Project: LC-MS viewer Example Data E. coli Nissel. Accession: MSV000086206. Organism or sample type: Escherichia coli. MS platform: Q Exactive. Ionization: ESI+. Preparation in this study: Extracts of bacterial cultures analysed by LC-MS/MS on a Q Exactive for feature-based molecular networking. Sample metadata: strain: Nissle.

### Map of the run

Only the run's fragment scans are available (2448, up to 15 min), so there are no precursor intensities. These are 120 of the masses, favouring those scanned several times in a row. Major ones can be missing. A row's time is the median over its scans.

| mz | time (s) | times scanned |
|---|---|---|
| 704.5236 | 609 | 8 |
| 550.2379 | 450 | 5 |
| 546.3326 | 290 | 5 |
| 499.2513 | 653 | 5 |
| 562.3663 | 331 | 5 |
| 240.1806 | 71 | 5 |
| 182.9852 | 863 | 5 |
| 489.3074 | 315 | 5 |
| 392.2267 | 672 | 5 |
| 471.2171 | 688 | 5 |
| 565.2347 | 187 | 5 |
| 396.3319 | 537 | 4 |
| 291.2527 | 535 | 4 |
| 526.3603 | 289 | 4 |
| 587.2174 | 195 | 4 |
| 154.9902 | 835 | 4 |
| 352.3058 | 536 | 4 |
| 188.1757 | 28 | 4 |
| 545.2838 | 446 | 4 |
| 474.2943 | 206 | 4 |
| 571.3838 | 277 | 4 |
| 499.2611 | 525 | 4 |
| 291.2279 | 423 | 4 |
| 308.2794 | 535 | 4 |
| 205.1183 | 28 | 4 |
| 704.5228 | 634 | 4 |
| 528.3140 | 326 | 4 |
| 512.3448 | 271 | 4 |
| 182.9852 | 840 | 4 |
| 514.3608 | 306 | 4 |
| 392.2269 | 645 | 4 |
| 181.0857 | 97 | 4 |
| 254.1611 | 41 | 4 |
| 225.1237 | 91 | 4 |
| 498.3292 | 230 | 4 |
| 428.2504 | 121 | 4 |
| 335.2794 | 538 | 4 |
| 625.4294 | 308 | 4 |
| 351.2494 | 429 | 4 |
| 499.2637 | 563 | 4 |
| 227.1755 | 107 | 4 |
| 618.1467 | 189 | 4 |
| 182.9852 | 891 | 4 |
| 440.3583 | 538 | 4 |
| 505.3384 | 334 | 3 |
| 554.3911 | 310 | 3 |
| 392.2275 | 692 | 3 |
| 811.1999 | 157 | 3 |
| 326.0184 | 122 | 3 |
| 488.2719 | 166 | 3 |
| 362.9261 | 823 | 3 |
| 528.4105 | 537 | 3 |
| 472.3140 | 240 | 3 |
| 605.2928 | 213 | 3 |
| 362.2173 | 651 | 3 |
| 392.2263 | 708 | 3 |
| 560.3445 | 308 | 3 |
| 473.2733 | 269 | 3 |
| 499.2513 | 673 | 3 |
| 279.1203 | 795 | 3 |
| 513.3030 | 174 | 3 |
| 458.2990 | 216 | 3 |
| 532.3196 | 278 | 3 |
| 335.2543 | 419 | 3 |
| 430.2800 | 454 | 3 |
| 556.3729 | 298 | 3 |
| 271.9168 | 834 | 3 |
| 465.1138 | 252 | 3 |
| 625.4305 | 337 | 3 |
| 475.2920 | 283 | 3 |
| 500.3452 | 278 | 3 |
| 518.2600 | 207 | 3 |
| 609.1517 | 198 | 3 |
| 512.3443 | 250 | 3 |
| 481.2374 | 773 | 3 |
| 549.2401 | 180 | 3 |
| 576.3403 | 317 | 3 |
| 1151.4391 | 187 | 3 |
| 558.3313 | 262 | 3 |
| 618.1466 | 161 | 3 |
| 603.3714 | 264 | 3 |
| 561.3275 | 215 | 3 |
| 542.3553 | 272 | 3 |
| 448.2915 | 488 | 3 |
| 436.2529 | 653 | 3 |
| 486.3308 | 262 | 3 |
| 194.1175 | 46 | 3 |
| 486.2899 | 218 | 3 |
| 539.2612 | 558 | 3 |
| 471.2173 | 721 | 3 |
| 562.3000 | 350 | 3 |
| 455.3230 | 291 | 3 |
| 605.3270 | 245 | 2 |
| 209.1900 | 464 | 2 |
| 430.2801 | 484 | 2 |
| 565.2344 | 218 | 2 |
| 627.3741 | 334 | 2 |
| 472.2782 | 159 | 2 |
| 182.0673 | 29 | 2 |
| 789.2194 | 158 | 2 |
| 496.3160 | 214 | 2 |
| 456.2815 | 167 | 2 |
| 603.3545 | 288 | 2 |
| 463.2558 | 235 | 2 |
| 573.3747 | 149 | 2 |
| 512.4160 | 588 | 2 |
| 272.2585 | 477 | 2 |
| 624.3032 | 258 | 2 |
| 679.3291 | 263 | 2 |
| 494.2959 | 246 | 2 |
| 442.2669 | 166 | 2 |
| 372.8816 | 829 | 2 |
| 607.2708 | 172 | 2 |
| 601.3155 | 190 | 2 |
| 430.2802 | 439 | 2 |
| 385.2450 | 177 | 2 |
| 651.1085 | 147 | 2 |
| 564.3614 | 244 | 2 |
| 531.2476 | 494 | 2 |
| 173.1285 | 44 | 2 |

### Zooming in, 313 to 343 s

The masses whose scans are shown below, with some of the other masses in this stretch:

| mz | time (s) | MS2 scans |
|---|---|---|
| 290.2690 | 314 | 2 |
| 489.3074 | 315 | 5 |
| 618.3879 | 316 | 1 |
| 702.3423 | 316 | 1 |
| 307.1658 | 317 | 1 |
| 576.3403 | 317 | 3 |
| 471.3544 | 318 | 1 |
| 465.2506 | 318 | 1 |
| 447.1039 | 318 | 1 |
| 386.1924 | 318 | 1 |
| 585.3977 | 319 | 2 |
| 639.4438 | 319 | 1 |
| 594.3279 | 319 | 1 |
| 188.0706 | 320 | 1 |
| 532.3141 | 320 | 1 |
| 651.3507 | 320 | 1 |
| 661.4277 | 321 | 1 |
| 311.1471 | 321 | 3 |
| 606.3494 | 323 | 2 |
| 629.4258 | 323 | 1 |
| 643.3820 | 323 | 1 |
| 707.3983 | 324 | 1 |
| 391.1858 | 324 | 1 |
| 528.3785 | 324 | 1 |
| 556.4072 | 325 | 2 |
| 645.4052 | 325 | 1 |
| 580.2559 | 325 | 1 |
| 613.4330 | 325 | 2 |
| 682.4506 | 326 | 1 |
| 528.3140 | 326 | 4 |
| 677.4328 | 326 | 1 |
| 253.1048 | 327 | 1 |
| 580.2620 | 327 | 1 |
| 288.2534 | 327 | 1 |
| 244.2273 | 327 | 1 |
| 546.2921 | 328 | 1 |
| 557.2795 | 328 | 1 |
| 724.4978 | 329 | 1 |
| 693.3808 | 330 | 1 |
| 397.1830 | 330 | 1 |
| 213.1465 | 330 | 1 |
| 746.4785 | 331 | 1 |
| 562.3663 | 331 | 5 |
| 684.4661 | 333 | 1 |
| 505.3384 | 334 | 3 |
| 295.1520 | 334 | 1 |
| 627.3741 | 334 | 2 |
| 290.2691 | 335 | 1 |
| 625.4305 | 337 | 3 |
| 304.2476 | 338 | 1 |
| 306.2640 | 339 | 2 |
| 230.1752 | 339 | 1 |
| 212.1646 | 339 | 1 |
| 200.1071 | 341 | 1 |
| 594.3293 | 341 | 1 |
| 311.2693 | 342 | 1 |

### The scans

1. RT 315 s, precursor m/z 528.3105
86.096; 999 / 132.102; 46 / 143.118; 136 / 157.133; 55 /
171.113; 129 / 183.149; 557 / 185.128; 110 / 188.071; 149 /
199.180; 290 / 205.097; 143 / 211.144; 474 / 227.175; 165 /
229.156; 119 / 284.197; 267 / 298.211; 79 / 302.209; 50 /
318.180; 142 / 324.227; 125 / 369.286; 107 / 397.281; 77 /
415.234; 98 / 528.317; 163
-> Small ions: 143.118 C7H15N2O+, 86.096 C5H12N+. Tentative formulas, best first: C26H46N3O6S+ 0.19. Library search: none.

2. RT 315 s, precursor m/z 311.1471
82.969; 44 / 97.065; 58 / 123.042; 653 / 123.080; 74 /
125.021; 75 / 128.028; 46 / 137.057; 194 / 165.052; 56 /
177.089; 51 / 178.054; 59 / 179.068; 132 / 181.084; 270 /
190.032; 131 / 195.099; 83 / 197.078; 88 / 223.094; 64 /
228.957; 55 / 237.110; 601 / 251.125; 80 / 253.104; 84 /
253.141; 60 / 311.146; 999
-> Ion C14H24NaO6+, likely [M+Na]+ of C14H24O6; structure open. Confidence 0.83.
Fragment ions:
  97.065: C6H9O+
  123.042: C5H8NaO2+ loss of C9H16O4
  123.080: C8H11O+ loss of C6H13NaO5
  125.021: C4H6NaO3+ loss of C10H18O3
  137.057: C6H10NaO2+ loss of C8H14O4
  165.052: C7H10NaO3+ loss of C7H14O3
  177.089: C9H14NaO2+ loss of C5H10O4
  179.068: C8H12NaO3+ loss of C6H12O3
  181.084: C8H14NaO3+ loss of C6H10O3
  195.099: C9H16NaO3+ loss of C5H8O3
  197.078: C8H14NaO4+ loss of C6H10O2
  223.094: C10H16NaO4+ loss of C4H8O2
  237.110: C11H18NaO4+ loss of C3H6O2
  251.125: C12H20NaO4+ loss of C2H4O2
  253.104: C11H18NaO5+ loss of C3H6O
  253.141: C12H22NaO4+ loss of C2H2O2
  311.146: C14H24NaO6+ (precursor)

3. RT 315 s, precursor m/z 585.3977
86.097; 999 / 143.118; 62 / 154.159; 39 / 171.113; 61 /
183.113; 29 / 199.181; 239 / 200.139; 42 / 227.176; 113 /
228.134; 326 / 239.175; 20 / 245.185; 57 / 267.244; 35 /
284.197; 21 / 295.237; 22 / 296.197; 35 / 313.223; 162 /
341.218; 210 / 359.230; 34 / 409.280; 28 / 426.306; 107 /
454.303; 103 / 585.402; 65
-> Ion C28H53N6O7+, likely [M+H]+ of C28H52N6O7; structure open. Confidence 0.96.
Fragment ions:
  86.097: C5H12N+
  143.118: C7H15N2O+
  171.113: C8H15N2O2+
  199.181: C11H23N2O+
  200.139: C9H18N3O2+
  227.176: C12H23N2O2+
  228.134: C10H18N3O3+
  245.185: C12H25N2O3+
  313.223: C15H29N4O3+
  341.218: C16H29N4O4+
  426.306: C21H40N5O4+ loss of C7H13NO3
  454.303: C22H40N5O5+ loss of C6H13NO2
  585.402: C28H53N6O7+ (precursor)

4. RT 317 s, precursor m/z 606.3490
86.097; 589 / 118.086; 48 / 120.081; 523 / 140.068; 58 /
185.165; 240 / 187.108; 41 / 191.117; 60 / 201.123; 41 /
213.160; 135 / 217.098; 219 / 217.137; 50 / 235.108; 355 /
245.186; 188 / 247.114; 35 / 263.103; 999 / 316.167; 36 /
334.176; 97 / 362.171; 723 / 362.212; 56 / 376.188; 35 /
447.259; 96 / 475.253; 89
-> Ion C30H48N5O8+, likely [M+H]+ of C30H47N5O8; structure open. Confidence 0.99. Class: Carboxylic acids and derivatives.
Fragment ions:
  86.097: C5H12N+
  118.086: C5H12NO2+
  120.081: C8H10N+
  185.165: C10H21N2O+
  187.108: C8H15N2O3+
  191.117: C11H15N2O+
  201.123: C9H17N2O3+
  213.160: C11H21N2O2+
  217.098: C12H13N2O2+
  235.108: C12H15N2O3+
  245.186: C12H25N2O3+
  263.103: C13H15N2O4+
  334.176: C17H24N3O4+
  362.171: C18H24N3O5+
  447.259: C23H35N4O5+ loss of C7H13NO3

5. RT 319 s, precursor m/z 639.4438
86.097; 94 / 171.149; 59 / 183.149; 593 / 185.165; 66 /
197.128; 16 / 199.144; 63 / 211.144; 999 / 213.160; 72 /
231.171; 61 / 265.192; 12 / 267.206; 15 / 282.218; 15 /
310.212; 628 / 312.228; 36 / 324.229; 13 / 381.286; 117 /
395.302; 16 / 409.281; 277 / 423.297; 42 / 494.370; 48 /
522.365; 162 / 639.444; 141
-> Ion C32H59N6O7+, likely [M+H]+ of C32H58N6O7; structure open. Confidence 0.99. Class: Polypeptides.
Fragment ions:
  86.097: C5H12N+
  171.149: C9H19N2O+
  183.149: C10H19N2O+
  185.165: C10H21N2O+
  199.144: C10H19N2O2+
  211.144: C11H19N2O2+
  213.160: C11H21N2O2+
  231.171: C11H23N2O3+
  310.212: C16H28N3O3+
  409.281: C21H37N4O4+
  423.297: C22H39N4O4+
  494.370: C26H48N5O4+ loss of C6H11NO3
  522.365: C27H48N5O5+ loss of C5H11NO2
  639.444: C32H59N6O7+ (precursor)

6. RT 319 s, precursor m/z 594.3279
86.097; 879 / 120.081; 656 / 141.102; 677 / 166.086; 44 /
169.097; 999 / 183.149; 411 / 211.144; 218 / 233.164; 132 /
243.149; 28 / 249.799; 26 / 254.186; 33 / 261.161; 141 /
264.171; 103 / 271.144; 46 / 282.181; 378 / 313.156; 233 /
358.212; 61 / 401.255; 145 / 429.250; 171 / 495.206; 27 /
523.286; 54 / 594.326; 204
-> Ion C32H44N5O6+, likely [M+H]+ of C32H43N5O6; structure open. Confidence 0.97. Class: Polypeptides.
Fragment ions:
  86.097: C5H12N+
  120.081: C8H10N+
  141.102: C7H13N2O+
  166.086: C9H12NO2+
  169.097: C8H13N2O2+
  183.149: C10H19N2O+
  211.144: C11H19N2O2+
  261.161: C15H21N2O2+
  264.171: C14H22N3O2+
  271.144: C16H19N2O2+
  282.181: C14H24N3O3+
  313.156: C18H21N2O3+
  358.212: C20H28N3O3+
  401.255: C22H33N4O3+ loss of C10H11NO3
  429.250: C23H33N4O4+ loss of C9H11NO2
  594.326: C32H44N5O6+ (precursor)

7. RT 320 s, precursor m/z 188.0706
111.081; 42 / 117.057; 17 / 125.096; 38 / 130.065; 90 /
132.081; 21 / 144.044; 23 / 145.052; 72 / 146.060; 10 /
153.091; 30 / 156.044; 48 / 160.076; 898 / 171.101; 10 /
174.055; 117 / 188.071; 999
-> The ion is C11H10NO2+. May be an in-source fragment. Confidence 0.99.
Fragment ions:
  130.065: C9H8N+ loss of C2H2O2
  156.044: C10H6NO+ loss of CH4O
  160.076: C10H10NO+ loss of CO
  174.055: C10H8NO2+ loss of CH2
  188.071: C11H10NO2+ (precursor)

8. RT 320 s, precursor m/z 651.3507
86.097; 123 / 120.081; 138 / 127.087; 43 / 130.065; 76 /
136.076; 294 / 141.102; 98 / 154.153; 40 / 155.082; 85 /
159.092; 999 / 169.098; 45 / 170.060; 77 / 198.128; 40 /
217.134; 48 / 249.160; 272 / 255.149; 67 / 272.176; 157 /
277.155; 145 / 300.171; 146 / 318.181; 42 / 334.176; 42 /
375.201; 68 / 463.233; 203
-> Ion C34H47N6O7+, likely [M+H]+ of C34H46N6O7; structure open. Confidence 0.98. Class: Polypeptides.
Fragment ions:
  86.097: C5H12N+
  120.081: C8H10N+
  127.087: C6H11N2O+
  130.065: C9H8N+
  136.076: C8H10NO+
  141.102: C7H13N2O+
  155.082: C7H11N2O2+
  159.092: C10H11N2+
  169.098: C8H13N2O2+
  170.060: C11H8NO+
  217.134: C13H17N2O+
  249.160: C14H21N2O2+
  255.149: C16H19N2O+
  272.176: C16H22N3O+
  277.155: C15H21N2O3+
  300.171: C17H22N3O2+
  318.181: C17H24N3O3+
  334.176: C17H24N3O4+
  463.233: C26H31N4O4+ loss of C8H16N2O3

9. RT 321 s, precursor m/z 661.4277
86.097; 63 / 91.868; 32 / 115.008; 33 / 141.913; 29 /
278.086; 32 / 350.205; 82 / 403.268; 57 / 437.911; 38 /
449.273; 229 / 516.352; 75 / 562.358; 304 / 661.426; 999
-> Comes out with scan 5, and the two masses fit one molecule, C32H58N6O7, as [M+H]+ there and [M+Na]+ here. That would make the ion C32H58N6NaO7+.
Fragment ions:
  86.097: C5H12N+
  278.086: C9H13N5NaO4+
  661.426: C32H58N6NaO7+ (precursor)

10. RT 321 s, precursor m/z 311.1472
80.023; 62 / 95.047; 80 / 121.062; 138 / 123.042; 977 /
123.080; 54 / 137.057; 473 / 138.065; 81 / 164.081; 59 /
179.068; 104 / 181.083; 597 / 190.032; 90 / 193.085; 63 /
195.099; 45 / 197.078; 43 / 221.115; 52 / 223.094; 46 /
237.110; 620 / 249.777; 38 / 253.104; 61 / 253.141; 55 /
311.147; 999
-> Ion C14H24NaO6+, likely [M+Na]+ of C14H24O6; structure open. This scan alone may not settle the call. Confidence 0.78.
Fragment ions:
  95.047: C4H8NaO+
  121.062: C6H10NaO+ loss of C8H14O5
  123.042: C5H8NaO2+ loss of C9H16O4
  123.080: C8H11O+ loss of C6H13NaO5
  137.057: C6H10NaO2+ loss of C8H14O4
  179.068: C8H12NaO3+ loss of C6H12O3
  181.083: C8H14NaO3+ loss of C6H10O3
  195.099: C9H16NaO3+ loss of C5H8O3
  197.078: C8H14NaO4+ loss of C6H10O2
  221.115: C11H18NaO3+ loss of C3H6O3
  223.094: C10H16NaO4+ loss of C4H8O2
  237.110: C11H18NaO4+ loss of C3H6O2
  253.104: C11H18NaO5+ loss of C3H6O
  253.141: C12H22NaO4+ loss of C2H2O2
  311.147: C14H24NaO6+ (precursor)

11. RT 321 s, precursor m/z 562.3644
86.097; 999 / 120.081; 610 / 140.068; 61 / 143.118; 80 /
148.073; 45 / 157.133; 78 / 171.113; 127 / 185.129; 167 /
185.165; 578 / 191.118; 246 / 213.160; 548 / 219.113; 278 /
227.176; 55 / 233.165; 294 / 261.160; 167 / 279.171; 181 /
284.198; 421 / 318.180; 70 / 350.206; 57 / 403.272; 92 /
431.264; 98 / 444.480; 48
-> Small ions: 120.081 C8H10N+, 86.097 C5H12N+. Tentative formulas, best first: C34H48N3O4+ 0.19. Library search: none.

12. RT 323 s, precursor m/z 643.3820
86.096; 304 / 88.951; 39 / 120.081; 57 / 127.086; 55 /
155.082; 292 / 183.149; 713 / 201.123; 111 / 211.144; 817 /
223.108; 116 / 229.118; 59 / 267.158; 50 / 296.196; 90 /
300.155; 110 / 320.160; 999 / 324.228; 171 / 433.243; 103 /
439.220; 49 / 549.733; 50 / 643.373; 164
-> Ion formula probably C33H51N6O7+. The call may need more than this one scan. Confidence 0.53.
Fragment ions:
  86.096: C5H12N+
  120.081: C8H10N+
  127.086: C6H11N2O+
  155.082: C7H11N2O2+
  183.149: C10H19N2O+
  201.123: C9H17N2O3+
  211.144: C11H19N2O2+
  223.108: C11H15N2O3+
  229.118: C10H17N2O4+
  267.158: C15H23O4+
  300.155: C13H22N3O5+
  320.160: C16H22N3O4+
  324.228: C17H30N3O3+
  433.243: C22H33N4O5+
  439.220: C20H31N4O7+

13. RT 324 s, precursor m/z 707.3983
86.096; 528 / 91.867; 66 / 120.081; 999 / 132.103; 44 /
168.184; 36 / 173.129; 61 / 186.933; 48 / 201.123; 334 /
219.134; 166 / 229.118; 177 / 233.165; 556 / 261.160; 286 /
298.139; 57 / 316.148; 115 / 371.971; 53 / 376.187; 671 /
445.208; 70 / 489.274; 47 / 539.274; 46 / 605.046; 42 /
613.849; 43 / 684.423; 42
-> Ion C34H55N6O10+, likely [M+H]+ of C34H54N6O10; structure open. Confidence 0.91. Class: Carboxylic acids and derivatives.
Fragment ions:
  86.096: C5H12N+
  120.081: C8H10N+
  132.103: C6H14NO2+
  173.129: C8H17N2O2+
  201.123: C9H17N2O3+
  219.134: C9H19N2O4+
  229.118: C10H17N2O4+
  233.165: C14H21N2O+
  261.160: C15H21N2O2+
  376.187: C19H26N3O5+

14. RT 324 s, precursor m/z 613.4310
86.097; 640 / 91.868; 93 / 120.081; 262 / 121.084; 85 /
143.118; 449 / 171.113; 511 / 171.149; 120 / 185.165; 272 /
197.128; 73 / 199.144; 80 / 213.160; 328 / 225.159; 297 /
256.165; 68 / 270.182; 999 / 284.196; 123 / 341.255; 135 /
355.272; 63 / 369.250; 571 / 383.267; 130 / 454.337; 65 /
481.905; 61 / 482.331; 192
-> Small ions: 120.081 C8H10N+, 86.097 C5H12N+. Formula: undetermined. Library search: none.

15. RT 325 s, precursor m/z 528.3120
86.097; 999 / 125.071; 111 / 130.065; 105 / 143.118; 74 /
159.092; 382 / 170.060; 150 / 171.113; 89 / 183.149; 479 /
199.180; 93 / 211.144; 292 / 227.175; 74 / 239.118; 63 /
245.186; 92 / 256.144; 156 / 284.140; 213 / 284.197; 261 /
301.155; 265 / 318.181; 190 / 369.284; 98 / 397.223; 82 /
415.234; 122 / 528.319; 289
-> Small ions: 171.113 C8H15N2O2+, 159.092 C10H11N2+, 143.118 C7H15N2O+, 130.065 C9H8N+, 125.071 C6H9N2O+, 86.097 C5H12N+. Formula: undetermined. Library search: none.

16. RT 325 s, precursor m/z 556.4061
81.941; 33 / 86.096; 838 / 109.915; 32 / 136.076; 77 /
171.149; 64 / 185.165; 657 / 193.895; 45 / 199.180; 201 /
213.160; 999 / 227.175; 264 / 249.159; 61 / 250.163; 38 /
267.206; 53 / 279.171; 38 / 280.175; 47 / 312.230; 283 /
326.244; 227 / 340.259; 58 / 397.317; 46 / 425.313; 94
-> Ion C28H54N5O6+, likely [M+H]+ of C28H53N5O6; structure open. Confidence 0.99.
Fragment ions:
  86.096: C5H12N+
  136.076: C8H10NO+
  171.149: C9H19N2O+
  185.165: C10H21N2O+
  199.180: C11H23N2O+
  213.160: C11H21N2O2+
  227.175: C12H23N2O2+
  249.159: C14H21N2O2+
  280.175: C12H26NO6+
  326.244: C17H32N3O3+
  340.259: C18H34N3O3+
  397.317: C21H41N4O3+ loss of C7H13NO3
  425.313: C22H41N4O4+ loss of C6H13NO2

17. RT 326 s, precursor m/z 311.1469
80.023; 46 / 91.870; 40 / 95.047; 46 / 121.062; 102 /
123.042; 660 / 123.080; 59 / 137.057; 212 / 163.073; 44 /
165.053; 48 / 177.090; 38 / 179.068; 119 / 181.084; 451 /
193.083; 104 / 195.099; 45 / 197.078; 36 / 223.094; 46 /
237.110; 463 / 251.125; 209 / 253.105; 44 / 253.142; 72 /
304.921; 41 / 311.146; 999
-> Ion C14H24NaO6+, likely [M+Na]+ of C14H24O6; structure open. Confidence 0.85.
Fragment ions:
  95.047: C4H8NaO+
  121.062: C6H10NaO+ loss of C8H14O5
  123.042: C5H8NaO2+ loss of C9H16O4
  123.080: C8H11O+ loss of C6H13NaO5
  137.057: C6H10NaO2+ loss of C8H14O4
  163.073: C8H12NaO2+ loss of C6H12O4
  165.053: C7H10NaO3+ loss of C7H14O3
  177.090: C9H14NaO2+ loss of C5H10O4
  179.068: C8H12NaO3+ loss of C6H12O3
  181.084: C8H14NaO3+ loss of C6H10O3
  193.083: C9H14NaO3+ loss of C5H10O3
  195.099: C9H16NaO3+ loss of C5H8O3
  197.078: C8H14NaO4+ loss of C6H10O2
  223.094: C10H16NaO4+ loss of C4H8O2
  237.110: C11H18NaO4+ loss of C3H6O2
  251.125: C12H20NaO4+ loss of C2H4O2
  253.105: C11H18NaO5+ loss of C3H6O
  253.142: C12H22NaO4+ loss of C2H2O2
  311.146: C14H24NaO6+ (precursor)

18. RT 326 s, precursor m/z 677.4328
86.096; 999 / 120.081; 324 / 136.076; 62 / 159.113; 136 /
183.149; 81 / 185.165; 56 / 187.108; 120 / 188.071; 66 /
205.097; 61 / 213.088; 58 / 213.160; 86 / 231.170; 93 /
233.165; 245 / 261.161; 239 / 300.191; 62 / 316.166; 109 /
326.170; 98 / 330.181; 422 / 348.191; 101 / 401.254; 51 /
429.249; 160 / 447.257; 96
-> Small ions: 120.081 C8H10N+, 86.096 C5H12N+. Formula: undetermined. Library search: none.

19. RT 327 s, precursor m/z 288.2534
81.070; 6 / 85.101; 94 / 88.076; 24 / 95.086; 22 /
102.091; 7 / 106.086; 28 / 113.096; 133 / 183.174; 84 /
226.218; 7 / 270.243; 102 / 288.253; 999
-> The ion is C16H34NO3+. Confidence 1.00.
Fragment ions:
  81.070: C6H9+
  85.101: C6H13+
  88.076: C4H10NO+
  95.086: C7H11+
  102.091: C5H12NO+ loss of C11H22O2
  106.086: C4H12NO2+ loss of C12H22O
  113.096: C7H13O+ loss of C9H21NO2
  183.174: C12H23O+ loss of C4H11NO2
  226.218: C14H28NO+ loss of C2H6O2
  270.243: C16H32NO2+ loss of H2O
  288.253: C16H34NO3+ (precursor)

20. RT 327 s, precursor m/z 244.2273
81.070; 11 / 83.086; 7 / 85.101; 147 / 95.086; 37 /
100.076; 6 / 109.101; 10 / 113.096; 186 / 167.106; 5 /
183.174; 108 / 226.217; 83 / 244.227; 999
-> Ion C14H30NO2+, likely [M+H]+ of C14H29NO2; structure open. Confidence 0.91.
Fragment ions:
  81.070: C6H9+
  85.101: C6H13+ loss of C8H17NO2
  95.086: C7H11+
  109.101: C8H13+
  113.096: C7H13O+ loss of C7H17NO
  183.174: C12H23O+ loss of C2H7NO
  226.217: C14H28NO+ loss of H2O
  244.227: C14H30NO2+ (precursor)
Structure candidates for C14H29NO2 [M+H]+, most likely first:
  CCCCCCC(=O)CCCCCNCCO (in silico) (12%)
  none of these (88%)

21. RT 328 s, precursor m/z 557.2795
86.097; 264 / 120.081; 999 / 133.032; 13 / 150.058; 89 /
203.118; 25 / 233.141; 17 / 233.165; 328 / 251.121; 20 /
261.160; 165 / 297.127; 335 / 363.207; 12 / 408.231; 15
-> The ion is C29H41N4O5S+. Confidence 0.99.
Fragment ions:
  86.097: C5H12N+
  120.081: C8H10N+
  150.058: C5H12NO2S+
  233.165: C14H21N2O+
  261.160: C15H21N2O2+

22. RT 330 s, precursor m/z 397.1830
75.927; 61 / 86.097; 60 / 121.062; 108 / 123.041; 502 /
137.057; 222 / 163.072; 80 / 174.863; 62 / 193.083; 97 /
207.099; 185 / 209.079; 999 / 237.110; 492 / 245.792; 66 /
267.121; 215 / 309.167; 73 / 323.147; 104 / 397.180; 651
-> Tentative formulas, best first: C18H30NaO8+ 0.54. The first would be C18H30O8 as [M+Na]+. If C18H30NaO8+: assigned ions: 323.147 C15H24NaO6+, 309.167 C15H26NaO5+, 267.121 C12H20NaO5+, 237.110 C11H18NaO4+, 209.079 C9H14NaO4+, 207.099 C10H16NaO3+, 193.083 C9H14NaO3+, 163.072 C8H12NaO2+, 137.057 C6H10NaO2+, 123.041 C5H8NaO2+, 121.062 C6H10NaO+. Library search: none.

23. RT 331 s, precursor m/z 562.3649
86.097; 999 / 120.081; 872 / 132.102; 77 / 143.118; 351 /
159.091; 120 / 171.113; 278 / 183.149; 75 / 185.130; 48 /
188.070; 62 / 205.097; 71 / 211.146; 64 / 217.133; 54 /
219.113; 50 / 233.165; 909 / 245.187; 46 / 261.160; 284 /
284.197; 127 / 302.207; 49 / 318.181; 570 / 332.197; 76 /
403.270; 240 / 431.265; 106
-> Small ions: 159.091 C10H11N2+, 143.118 C7H15N2O+, 132.102 C6H14NO2+, 120.081 C8H10N+, 86.097 C5H12N+. Tentative formulas, best first: C34H48N3O4+ 0.11. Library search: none.

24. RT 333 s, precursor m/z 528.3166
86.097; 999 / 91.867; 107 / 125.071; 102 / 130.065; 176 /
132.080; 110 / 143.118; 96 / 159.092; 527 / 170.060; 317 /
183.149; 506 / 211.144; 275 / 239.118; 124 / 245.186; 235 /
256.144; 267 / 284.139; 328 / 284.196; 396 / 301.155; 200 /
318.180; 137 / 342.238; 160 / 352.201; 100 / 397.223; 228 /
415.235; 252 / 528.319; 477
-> Ion C28H42N5O5+, likely [M+H]+ of C28H41N5O5; structure open. This scan alone may not settle the call. Confidence 0.83.
Fragment ions:
  86.097: C5H12N+
  125.071: C6H9N2O+
  130.065: C9H8N+
  132.080: C9H10N+
  143.118: C7H15N2O+
  159.092: C10H11N2+
  170.060: C11H8NO+
  183.149: C10H19N2O+
  211.144: C11H19N2O2+
  239.118: C15H15N2O+
  245.186: C12H25N2O3+
  256.144: C15H18N3O+
  284.139: C16H18N3O2+
  284.196: C14H26N3O3+
  301.155: C17H21N2O3+
  342.238: C17H32N3O4+ loss of C11H10N2O
  352.201: C21H26N3O2+ loss of C7H16N2O3
  397.223: C22H29N4O3+ loss of C6H13NO2
  415.235: C22H31N4O4+ loss of C6H11NO
  528.319: C28H42N5O5+ (precursor)

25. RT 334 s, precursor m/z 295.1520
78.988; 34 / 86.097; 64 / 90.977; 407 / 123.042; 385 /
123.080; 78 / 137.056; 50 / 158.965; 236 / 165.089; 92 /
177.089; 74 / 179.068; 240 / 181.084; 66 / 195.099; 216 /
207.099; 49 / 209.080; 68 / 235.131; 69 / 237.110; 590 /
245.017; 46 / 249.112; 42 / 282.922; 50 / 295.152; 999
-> Losses from the precursor: C2H4O2 to 235.131. Small ions: 86.097 C5H12N+. Formula: undetermined. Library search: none.

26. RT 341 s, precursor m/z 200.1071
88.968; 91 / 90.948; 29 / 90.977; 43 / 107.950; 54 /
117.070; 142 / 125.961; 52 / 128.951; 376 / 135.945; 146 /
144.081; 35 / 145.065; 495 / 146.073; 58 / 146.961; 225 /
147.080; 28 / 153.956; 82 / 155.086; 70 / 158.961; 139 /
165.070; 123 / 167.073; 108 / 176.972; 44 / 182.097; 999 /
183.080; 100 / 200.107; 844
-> Ion C13H14NO+, likely [M+H]+ of C13H13NO; structure open. Confidence 0.87.
Fragment ions:
  117.070: C9H9+ loss of C4H5NO
  145.065: C10H9O+ loss of C3H5N
  155.086: C12H11+ loss of CH3NO
  165.070: C13H9+ loss of H2O + NH3
  167.073: C12H9N+•
  182.097: C13H12N+ loss of H2O
  183.080: C13H11O+ loss of NH3
  200.107: C13H14NO+ (precursor)
Structure candidates for C13H13NO [M+H]+, most likely first:
  2-(1-oxo-3,4-dihydro-2H-naphthalen-2-yl)propanenitrile, CC(C#N)C1CCc2ccccc2C1=O (34%)
  3-(1-oxo-3,4-dihydro-2H-naphthalen-2-yl)propanenitrile, N#CCCC1CCc2ccccc2C1=O (12%)
  N#CCC1CCCc2ccccc2C1=O (5%)
  3-(2-methyl-3-oxo-1H-inden-2-yl)propanenitrile, CC1(CCC#N)Cc2ccccc2C1=O (5%)
  none of these (44%)

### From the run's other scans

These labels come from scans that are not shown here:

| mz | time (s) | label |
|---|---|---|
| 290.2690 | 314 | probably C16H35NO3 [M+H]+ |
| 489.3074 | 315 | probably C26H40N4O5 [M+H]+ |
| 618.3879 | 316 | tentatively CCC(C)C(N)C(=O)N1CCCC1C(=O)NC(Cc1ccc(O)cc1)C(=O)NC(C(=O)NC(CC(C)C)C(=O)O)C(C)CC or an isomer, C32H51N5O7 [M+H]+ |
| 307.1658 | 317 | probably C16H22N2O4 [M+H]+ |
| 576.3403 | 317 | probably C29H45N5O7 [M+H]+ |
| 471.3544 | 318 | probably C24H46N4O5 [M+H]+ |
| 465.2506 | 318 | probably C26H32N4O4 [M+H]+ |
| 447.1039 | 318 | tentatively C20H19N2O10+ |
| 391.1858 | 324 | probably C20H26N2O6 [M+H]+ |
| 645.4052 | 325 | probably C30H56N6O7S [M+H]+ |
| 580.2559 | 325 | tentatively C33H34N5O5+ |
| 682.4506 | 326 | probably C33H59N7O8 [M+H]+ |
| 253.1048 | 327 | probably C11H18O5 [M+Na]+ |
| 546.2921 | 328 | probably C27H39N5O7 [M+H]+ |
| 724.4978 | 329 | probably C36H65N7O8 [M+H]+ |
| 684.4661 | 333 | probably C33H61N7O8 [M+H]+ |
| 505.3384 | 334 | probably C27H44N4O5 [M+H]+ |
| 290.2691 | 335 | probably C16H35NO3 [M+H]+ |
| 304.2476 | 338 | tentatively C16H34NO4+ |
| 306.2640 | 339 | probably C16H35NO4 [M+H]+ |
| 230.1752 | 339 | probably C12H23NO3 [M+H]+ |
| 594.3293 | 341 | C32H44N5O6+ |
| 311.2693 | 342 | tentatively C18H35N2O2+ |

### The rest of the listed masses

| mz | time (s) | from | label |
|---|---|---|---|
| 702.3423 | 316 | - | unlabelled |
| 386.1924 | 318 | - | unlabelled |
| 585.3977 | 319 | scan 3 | probably C28H52N6O7 [M+H]+ |
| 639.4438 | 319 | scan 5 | probably C32H58N6O7 [M+H]+ |
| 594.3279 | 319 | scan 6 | probably C32H43N5O6 [M+H]+ |
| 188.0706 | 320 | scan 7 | C11H10NO2+ |
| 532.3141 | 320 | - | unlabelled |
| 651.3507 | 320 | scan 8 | probably C34H46N6O7 [M+H]+ |
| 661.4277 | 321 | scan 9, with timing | probably [M+Na]+ of the molecule that gives 639.4438 (C32H58N6O7) |
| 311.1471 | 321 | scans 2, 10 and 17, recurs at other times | probably C14H24O6 [M+Na]+ (perhaps background, or a peak's tail) |
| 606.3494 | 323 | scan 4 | probably C30H47N5O8 [M+H]+ |
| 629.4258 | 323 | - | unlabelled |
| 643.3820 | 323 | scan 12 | tentatively C33H51N6O7+ |
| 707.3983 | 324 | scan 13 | probably C34H54N6O10 [M+H]+ |
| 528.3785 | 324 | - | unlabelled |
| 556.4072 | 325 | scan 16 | probably C28H53N5O6 [M+H]+ |
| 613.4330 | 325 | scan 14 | unlabelled |
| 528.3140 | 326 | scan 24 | probably C28H41N5O5 [M+H]+ |
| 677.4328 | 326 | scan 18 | unlabelled |
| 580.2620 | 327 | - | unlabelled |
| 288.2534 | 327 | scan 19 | C16H34NO3+ |
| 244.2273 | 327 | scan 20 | probably C14H29NO2 [M+H]+ |
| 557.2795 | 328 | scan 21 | C29H41N4O5S+ |
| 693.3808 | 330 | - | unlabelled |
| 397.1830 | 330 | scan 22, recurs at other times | unlabelled (perhaps background, or a peak's tail) |
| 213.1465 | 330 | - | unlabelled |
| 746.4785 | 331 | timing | probably [M+Na]+ of the molecule that gives 724.4978 (C36H65N7O8) |
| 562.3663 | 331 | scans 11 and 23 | unlabelled |
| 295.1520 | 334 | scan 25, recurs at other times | unlabelled (perhaps background, or a peak's tail) |
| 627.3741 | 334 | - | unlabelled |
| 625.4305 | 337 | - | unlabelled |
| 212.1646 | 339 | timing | probably [M+H-H2O]+ of the molecule that gives 230.1752 (C12H23NO3) |
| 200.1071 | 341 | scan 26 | probably C13H13NO [M+H]+ |

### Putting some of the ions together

- At 319 s, 2 masses probably come from one molecule, C32H58N6O7: 639.4438 [M+H]+ and 661.4277 [M+Na]+.
- At 329 s, 2 masses probably come from one molecule, C36H65N7O8: 724.4978 [M+H]+ and 746.4785 [M+Na]+.
- At 339 s, 2 masses probably come from one molecule, C12H23NO3: 230.1752 [M+H]+ and 212.1646 [M+H-H2O]+.